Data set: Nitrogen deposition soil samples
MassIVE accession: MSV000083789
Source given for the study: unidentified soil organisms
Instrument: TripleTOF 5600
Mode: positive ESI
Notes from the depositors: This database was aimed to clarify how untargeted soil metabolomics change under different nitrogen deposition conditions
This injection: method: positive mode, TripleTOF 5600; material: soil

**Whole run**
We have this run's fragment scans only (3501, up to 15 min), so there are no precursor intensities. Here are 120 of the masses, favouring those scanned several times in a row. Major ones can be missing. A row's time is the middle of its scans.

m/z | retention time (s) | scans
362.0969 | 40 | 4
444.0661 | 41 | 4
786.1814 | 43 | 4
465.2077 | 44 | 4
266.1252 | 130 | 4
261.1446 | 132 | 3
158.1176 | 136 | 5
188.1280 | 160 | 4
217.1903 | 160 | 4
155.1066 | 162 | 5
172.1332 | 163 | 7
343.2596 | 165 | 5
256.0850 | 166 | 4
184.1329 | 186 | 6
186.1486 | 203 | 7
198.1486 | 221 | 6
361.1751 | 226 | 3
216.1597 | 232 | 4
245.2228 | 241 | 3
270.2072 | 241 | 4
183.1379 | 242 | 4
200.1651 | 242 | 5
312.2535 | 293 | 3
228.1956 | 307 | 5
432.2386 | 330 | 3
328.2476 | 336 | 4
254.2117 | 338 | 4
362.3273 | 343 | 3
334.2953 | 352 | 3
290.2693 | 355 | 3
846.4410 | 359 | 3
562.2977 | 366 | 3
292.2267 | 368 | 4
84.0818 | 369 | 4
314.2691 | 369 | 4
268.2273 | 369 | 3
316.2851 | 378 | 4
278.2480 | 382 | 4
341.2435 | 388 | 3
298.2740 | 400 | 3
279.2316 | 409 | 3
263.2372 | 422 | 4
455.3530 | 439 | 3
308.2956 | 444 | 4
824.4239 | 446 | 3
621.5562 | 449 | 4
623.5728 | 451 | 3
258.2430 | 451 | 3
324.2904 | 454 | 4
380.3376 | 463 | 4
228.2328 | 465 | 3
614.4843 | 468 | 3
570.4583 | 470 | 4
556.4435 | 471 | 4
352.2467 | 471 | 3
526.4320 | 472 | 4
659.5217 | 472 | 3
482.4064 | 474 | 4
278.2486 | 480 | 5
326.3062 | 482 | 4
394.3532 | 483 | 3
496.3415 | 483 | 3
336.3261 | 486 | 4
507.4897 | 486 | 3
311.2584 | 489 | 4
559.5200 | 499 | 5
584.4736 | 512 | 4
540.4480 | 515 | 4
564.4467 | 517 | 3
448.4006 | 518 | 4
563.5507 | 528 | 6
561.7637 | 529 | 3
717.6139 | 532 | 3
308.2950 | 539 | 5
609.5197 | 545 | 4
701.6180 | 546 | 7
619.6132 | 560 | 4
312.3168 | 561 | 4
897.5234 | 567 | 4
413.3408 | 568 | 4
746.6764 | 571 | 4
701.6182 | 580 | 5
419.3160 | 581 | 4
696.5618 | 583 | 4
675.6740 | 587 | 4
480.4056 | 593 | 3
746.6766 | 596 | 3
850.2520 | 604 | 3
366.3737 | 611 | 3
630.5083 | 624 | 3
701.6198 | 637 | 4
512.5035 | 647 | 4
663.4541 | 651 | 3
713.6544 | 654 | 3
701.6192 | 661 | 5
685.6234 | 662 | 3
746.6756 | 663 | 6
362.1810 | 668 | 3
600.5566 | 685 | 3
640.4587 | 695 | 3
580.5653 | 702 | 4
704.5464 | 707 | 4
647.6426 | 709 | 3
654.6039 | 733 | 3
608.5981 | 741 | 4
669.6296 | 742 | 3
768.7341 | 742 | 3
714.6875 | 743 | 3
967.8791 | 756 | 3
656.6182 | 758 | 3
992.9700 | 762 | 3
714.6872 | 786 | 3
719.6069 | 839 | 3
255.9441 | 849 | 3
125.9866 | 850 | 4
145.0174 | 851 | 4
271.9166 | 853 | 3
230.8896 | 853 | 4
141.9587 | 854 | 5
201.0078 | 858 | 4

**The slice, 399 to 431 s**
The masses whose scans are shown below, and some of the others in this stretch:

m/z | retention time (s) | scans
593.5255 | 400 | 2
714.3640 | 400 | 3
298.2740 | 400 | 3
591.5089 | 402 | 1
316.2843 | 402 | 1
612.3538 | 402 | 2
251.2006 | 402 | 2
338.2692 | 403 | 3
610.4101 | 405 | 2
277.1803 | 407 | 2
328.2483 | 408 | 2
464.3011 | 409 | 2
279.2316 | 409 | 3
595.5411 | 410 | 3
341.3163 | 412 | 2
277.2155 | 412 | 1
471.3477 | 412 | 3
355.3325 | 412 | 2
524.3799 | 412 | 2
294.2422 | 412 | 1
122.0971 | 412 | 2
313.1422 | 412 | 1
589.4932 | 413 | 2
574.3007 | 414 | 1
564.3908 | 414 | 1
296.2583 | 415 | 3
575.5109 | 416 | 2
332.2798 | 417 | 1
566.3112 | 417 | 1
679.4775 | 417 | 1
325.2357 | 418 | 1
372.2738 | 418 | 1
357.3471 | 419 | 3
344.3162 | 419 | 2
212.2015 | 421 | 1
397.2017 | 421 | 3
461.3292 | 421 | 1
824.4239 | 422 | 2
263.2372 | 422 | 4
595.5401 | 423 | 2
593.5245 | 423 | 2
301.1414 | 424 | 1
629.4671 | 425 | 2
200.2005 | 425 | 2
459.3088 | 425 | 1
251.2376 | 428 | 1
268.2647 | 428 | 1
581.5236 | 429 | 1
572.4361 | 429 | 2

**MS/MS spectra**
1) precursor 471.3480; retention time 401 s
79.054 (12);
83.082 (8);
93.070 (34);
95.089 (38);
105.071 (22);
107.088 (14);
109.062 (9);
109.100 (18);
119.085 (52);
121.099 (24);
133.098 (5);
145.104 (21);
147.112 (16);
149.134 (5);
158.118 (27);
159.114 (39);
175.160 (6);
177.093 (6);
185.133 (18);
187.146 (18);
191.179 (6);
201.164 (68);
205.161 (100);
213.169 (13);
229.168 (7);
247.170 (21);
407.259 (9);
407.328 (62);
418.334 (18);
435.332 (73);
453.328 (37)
Composition C30H47O4+; not identified further.

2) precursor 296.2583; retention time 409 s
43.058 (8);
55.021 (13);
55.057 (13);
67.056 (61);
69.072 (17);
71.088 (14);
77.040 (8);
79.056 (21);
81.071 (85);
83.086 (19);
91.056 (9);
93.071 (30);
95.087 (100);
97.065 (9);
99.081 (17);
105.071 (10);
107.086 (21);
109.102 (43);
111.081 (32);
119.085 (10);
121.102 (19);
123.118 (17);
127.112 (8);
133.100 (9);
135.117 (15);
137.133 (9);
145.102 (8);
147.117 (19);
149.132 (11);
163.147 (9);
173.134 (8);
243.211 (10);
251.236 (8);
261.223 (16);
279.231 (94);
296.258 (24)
Composition C18H34NO2+; not identified further. (p = 0.99).
Peak formulas, by exact mass:
77.040: C6H5+
81.071: C6H9+
83.086: C6H11+
93.071: C7H9+
95.087: C7H11+
97.065: C6H9O+
99.081: C6H11O+
105.071: C8H9+
107.086: C8H11+
109.102: C8H13+
111.081: C7H11O+
119.085: C9H11+
121.102: C9H13+
123.118: C9H15+
127.112: C8H15O+
135.117: C10H15+
137.133: C10H17+
145.102: C11H13+
147.117: C11H15+
149.132: C11H17+
163.147: C12H19+
243.211: C18H27+ loss of 2 H2O + NH3
251.236: C17H31O+ loss of CH3NO
261.223: C18H29O+ loss of H2O + NH3
279.231: C18H31O2+ loss of NH3
296.258: precursor

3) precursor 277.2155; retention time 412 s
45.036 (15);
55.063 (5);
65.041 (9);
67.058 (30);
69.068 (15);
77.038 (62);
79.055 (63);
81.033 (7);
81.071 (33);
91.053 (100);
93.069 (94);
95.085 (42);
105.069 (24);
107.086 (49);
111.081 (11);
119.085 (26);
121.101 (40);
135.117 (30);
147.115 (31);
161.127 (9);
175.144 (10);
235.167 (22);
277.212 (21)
Composition C18H29O2+; not identified further. (p = 1.00).
Peak formulas, by exact mass:
77.038: C6H5+
79.055: C6H7+
81.033: C5H5O+
81.071: C6H9+
91.053: C7H7+
93.069: C7H9+
95.085: C7H11+
105.069: C8H9+
107.086: C8H11+
111.081: C7H11O+
119.085: C9H11+
121.101: C9H13+
135.117: C10H15+

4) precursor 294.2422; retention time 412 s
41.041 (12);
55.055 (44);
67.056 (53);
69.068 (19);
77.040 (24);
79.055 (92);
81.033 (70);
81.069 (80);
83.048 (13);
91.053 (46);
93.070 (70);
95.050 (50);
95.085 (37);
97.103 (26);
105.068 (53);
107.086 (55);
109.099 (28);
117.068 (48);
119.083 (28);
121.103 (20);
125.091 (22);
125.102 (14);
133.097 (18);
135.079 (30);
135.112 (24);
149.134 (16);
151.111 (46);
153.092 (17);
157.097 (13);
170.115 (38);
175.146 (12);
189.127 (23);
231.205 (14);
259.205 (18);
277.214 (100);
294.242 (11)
Composition C18H32NO2+; not identified further. Another ion of the same compound would help confirm this.

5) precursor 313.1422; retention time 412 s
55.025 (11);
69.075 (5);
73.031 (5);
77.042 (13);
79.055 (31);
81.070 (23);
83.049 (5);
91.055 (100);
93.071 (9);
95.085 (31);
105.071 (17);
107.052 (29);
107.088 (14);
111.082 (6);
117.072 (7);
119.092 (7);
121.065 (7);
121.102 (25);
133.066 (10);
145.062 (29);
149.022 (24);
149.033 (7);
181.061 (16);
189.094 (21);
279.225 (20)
Best ion formula, uncertain: C19H21O4+. (p = 0.61).
Peak formulas, by exact mass:
79.055: C6H7+
81.070: C6H9+
83.049: C5H7O+
91.055: C7H7+
93.071: C7H9+
95.085: C7H11+
105.071: C8H9+
121.065: C8H9O+
121.102: C9H13+
149.022: C8H5O3+

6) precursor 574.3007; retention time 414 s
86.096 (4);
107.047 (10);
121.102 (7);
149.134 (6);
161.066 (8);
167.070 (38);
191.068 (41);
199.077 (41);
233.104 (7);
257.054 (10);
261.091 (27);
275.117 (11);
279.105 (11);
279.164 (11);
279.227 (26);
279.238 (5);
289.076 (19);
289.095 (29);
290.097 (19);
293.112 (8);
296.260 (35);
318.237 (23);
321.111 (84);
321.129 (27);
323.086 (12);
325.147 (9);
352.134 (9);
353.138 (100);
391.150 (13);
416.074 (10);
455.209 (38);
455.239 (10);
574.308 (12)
Composition C31H44NO9+; not identified further. (p = 0.98). Likely class: 2-arylbenzofuran flavonoids.
Peak formulas, by exact mass:
121.102: C9H13+
167.070: C9H11O3+
257.054: C10H11NO7+•
261.091: C18H13O2+
275.117: C15H17NO4+•
279.105: C21H13N+•
279.164: C19H21NO+•
289.095: C15H15NO5+•
290.097: C22H12N+
296.260: C18H34NO2+
353.138: C21H21O5+
455.209: C26H31O7+
574.308: precursor

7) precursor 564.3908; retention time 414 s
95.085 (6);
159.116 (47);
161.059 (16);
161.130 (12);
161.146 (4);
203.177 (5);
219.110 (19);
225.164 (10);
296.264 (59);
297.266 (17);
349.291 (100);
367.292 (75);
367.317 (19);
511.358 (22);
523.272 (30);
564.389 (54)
Best ion formula, uncertain: C32H54NO7+. A better scan would help confirm this.

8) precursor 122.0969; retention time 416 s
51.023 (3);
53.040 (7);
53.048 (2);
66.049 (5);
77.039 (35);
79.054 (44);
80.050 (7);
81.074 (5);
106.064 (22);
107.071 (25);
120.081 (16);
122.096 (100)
Likely formula C8H11N ([M+H]+, ion C8H12N+). (p = 0.99). Likely class: Pyridines and derivatives.
Chance of each structure for C8H11N [M+H]+:
2,4,6-Trimethylpyridine, Cc1cc(C)nc(C)c1 (15%)
2,3,6-trimethylpyridine, Cc1ccc(C)c(C)n1 (6%)
2,3,5-Trimethylpyridine, Cc1cnc(C)c(C)c1 (4%)
other (75%)
Peak formulas, by exact mass:
51.023: C4H3+ loss of C4H9N
53.040: C4H5+ loss of C4H7N
77.039: C6H5+ loss of C2H7N
79.054: C6H7+ loss of C2H5N
80.050: C5H6N+ loss of C3H6
122.096: precursor

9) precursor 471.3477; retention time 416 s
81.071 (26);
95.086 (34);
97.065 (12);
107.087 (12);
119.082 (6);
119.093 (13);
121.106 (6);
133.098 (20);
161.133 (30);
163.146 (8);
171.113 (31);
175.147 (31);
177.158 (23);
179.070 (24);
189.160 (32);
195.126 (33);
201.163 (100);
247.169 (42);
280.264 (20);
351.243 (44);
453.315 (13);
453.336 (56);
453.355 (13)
Composition C30H47O4+; not identified further. (p = 0.99).
Peak formulas, by exact mass:
81.071: C6H9+
95.086: C7H11+
97.065: C6H9O+
161.133: C12H17+
179.070: C10H11O3+
201.163: C15H21+
247.169: C16H23O2+
453.336: C30H45O3+ loss of H2O

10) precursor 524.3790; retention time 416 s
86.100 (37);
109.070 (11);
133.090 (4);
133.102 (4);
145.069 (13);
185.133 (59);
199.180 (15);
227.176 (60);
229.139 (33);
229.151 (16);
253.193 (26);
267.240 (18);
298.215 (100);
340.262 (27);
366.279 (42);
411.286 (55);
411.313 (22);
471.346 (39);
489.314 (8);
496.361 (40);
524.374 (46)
Best ion formula, uncertain: C27H50N5O5+. A better scan would help confirm this. (p = 0.63).
Peak formulas, by exact mass:
133.102: C10H13+
185.133: C14H17+
199.180: C11H23N2O+
227.176: C12H23N2O2+
366.279: C25H36NO+
411.286: C22H39N2O5+
496.361: C26H48N4O5+•

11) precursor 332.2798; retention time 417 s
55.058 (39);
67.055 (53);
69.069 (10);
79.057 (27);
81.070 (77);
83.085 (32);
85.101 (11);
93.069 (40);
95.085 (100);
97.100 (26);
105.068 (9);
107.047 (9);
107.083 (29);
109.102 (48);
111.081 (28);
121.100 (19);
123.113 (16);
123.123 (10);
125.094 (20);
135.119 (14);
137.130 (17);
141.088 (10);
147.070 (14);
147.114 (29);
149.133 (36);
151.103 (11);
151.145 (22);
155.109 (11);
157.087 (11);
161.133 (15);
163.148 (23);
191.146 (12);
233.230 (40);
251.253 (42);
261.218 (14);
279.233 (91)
Composition C18H38NO4+; not identified further. (p = 0.95).
Peak formulas, by exact mass:
67.055: C5H7+
69.069: C5H9+
81.070: C6H9+
83.085: C6H11+
85.101: C6H13+
93.069: C7H9+
95.085: C7H11+
109.102: C8H13+
111.081: C7H11O+
121.100: C9H13+
149.133: C11H17+
157.087: C8H13O3+
161.133: C12H17+
163.148: C12H19+
279.233: C18H31O2+ loss of 2 H2O + NH3

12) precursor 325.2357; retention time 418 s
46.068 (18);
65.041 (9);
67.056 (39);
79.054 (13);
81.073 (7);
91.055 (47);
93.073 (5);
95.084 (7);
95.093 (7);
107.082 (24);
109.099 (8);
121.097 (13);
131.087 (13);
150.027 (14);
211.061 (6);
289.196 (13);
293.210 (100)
Likely formula C19H32O4 ([M+H]+, ion C19H33O4+). A better scan would help confirm this. (p = 0.71).
Peak formulas, by exact mass:
79.054: C6H7+
91.055: C7H7+
131.087: C10H11+
293.210: C18H29O3+ loss of CH4O

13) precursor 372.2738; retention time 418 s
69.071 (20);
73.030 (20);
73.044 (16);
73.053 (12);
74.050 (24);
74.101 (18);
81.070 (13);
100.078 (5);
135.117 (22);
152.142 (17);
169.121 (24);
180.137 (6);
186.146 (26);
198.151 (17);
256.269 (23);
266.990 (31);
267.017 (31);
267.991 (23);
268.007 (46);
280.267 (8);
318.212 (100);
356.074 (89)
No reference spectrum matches. No formula scored well. Small ions: 135.117 C10H15+, 81.070 C6H9+, 69.071 C5H9+.

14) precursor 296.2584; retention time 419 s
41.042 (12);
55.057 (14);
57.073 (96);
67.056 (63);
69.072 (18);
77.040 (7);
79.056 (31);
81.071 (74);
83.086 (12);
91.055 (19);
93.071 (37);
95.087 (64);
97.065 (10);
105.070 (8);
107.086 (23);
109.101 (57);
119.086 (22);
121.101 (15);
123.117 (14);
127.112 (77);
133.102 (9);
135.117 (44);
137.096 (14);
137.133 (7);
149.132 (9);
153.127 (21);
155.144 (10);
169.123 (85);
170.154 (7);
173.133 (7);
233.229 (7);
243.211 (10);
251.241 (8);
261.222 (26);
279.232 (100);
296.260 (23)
Composition C18H34NO2+; not identified further. (p = 0.99).
Peak formulas, by exact mass:
81.071: C6H9+
83.086: C6H11+
91.055: C7H7+
93.071: C7H9+
95.087: C7H11+
97.065: C6H9O+
105.070: C8H9+
107.086: C8H11+
109.101: C8H13+
119.086: C9H11+
121.101: C9H13+
123.117: C9H15+
127.112: C8H15O+
133.102: C10H13+
135.117: C10H15+
137.096: C9H13O+
137.133: C10H17+
149.132: C11H17+
153.127: C10H17O+
155.144: C10H19O+
169.123: C10H17O2+
170.154: C10H20NO+
243.211: C18H27+ loss of 2 H2O + NH3
261.222: C18H29O+ loss of H2O + NH3
279.232: C18H31O2+ loss of NH3
296.260: precursor

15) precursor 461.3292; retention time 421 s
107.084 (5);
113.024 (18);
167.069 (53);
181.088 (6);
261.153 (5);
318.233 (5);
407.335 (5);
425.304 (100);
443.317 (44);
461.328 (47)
Best ion formula, uncertain: C28H45O5+. A better scan would help confirm this. (p = 0.68).
Peak formulas, by exact mass:
113.024: C5H5O3+
425.304: C28H41O3+ loss of 2 H2O
443.317: C28H43O4+ loss of H2O
461.328: precursor

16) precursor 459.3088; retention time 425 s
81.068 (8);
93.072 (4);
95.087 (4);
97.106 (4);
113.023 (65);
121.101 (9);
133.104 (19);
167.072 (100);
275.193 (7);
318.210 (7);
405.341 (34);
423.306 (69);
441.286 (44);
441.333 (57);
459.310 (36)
Best ion formula, uncertain: C28H43O5+. A better scan would help confirm this. Some main peaks are unassigned, so the spectrum may be mixed.

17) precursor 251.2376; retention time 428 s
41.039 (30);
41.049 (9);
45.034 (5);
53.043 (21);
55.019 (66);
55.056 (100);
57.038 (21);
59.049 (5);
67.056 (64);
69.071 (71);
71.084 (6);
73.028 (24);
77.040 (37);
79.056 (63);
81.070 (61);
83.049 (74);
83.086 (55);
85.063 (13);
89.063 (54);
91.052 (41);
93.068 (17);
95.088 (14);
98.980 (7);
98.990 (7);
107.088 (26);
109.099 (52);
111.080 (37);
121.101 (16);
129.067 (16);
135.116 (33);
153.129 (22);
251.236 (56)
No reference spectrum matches. No formula scored well. Small ions: 153.129 C10H17O+, 83.086 C6H11+, 81.070 C6H9+, 59.049 C3H7O+, 41.039 C3H5+.

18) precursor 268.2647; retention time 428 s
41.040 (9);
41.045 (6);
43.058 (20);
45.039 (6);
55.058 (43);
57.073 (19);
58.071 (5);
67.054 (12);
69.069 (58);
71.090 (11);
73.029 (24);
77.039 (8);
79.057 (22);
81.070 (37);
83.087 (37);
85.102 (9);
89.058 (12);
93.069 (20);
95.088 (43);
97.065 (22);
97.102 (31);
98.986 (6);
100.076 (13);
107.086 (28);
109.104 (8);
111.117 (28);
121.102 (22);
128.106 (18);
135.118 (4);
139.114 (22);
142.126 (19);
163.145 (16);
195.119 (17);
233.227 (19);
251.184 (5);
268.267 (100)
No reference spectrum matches. No formula scored well. Precursor loses H2O + NH3 to 233.227. Small ions: 111.117 C8H15+, 97.102 C7H13+, 85.102 C6H13+, 81.070 C6H9+, 67.054 C5H7+.

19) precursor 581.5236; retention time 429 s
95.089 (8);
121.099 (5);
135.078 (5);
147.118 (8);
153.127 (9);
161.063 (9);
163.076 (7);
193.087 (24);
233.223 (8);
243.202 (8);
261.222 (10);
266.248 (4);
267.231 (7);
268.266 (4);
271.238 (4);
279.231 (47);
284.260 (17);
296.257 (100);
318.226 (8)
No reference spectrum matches. Ranked ion formulas (unconfirmed): C35H69N2O4+, score 0.12. Small ions: 147.118 C11H15+.

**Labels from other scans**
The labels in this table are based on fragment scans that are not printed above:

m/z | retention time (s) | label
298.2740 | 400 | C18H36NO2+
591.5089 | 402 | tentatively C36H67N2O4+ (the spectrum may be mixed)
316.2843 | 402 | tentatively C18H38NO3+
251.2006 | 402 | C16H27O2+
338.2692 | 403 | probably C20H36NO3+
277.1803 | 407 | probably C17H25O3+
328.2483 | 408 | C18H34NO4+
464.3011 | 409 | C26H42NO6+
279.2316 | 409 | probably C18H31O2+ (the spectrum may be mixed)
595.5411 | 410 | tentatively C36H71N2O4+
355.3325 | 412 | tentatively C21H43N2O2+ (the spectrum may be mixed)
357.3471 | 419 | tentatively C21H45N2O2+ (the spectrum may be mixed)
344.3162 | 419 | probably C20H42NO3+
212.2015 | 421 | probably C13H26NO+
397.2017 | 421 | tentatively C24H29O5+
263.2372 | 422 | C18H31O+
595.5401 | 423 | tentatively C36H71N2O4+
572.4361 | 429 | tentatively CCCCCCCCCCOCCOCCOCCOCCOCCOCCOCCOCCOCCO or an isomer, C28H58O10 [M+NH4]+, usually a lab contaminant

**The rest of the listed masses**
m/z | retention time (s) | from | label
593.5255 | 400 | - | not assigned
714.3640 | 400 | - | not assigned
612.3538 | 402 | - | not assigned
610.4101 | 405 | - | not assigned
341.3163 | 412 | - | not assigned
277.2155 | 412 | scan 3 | C18H29O2+
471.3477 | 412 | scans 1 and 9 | probably C30H47O4+
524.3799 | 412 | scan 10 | tentatively C27H50N5O5+
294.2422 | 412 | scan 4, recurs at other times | probably C18H32NO2+ (perhaps background, or a peak's tail)
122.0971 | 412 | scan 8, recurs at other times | probably C8H11N [M+H]+ (perhaps background, or a peak's tail)
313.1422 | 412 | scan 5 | tentatively C19H21O4+
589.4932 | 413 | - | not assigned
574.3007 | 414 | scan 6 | C31H44NO9+
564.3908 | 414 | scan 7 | tentatively C32H54NO7+
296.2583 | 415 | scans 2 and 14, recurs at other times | C18H34NO2+ (perhaps background, or a peak's tail)
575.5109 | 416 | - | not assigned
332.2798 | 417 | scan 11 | C18H38NO4+
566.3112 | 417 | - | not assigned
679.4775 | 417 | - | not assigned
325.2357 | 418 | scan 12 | probably C19H32O4 [M+H]+
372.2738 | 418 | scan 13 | not assigned
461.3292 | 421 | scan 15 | tentatively C28H45O5+
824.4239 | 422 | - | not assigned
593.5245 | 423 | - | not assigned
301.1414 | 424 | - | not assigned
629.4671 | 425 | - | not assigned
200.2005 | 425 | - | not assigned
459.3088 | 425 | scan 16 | tentatively C28H43O5+ (the spectrum may be mixed)
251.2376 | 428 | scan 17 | not assigned
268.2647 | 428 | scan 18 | not assigned
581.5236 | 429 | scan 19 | not assigned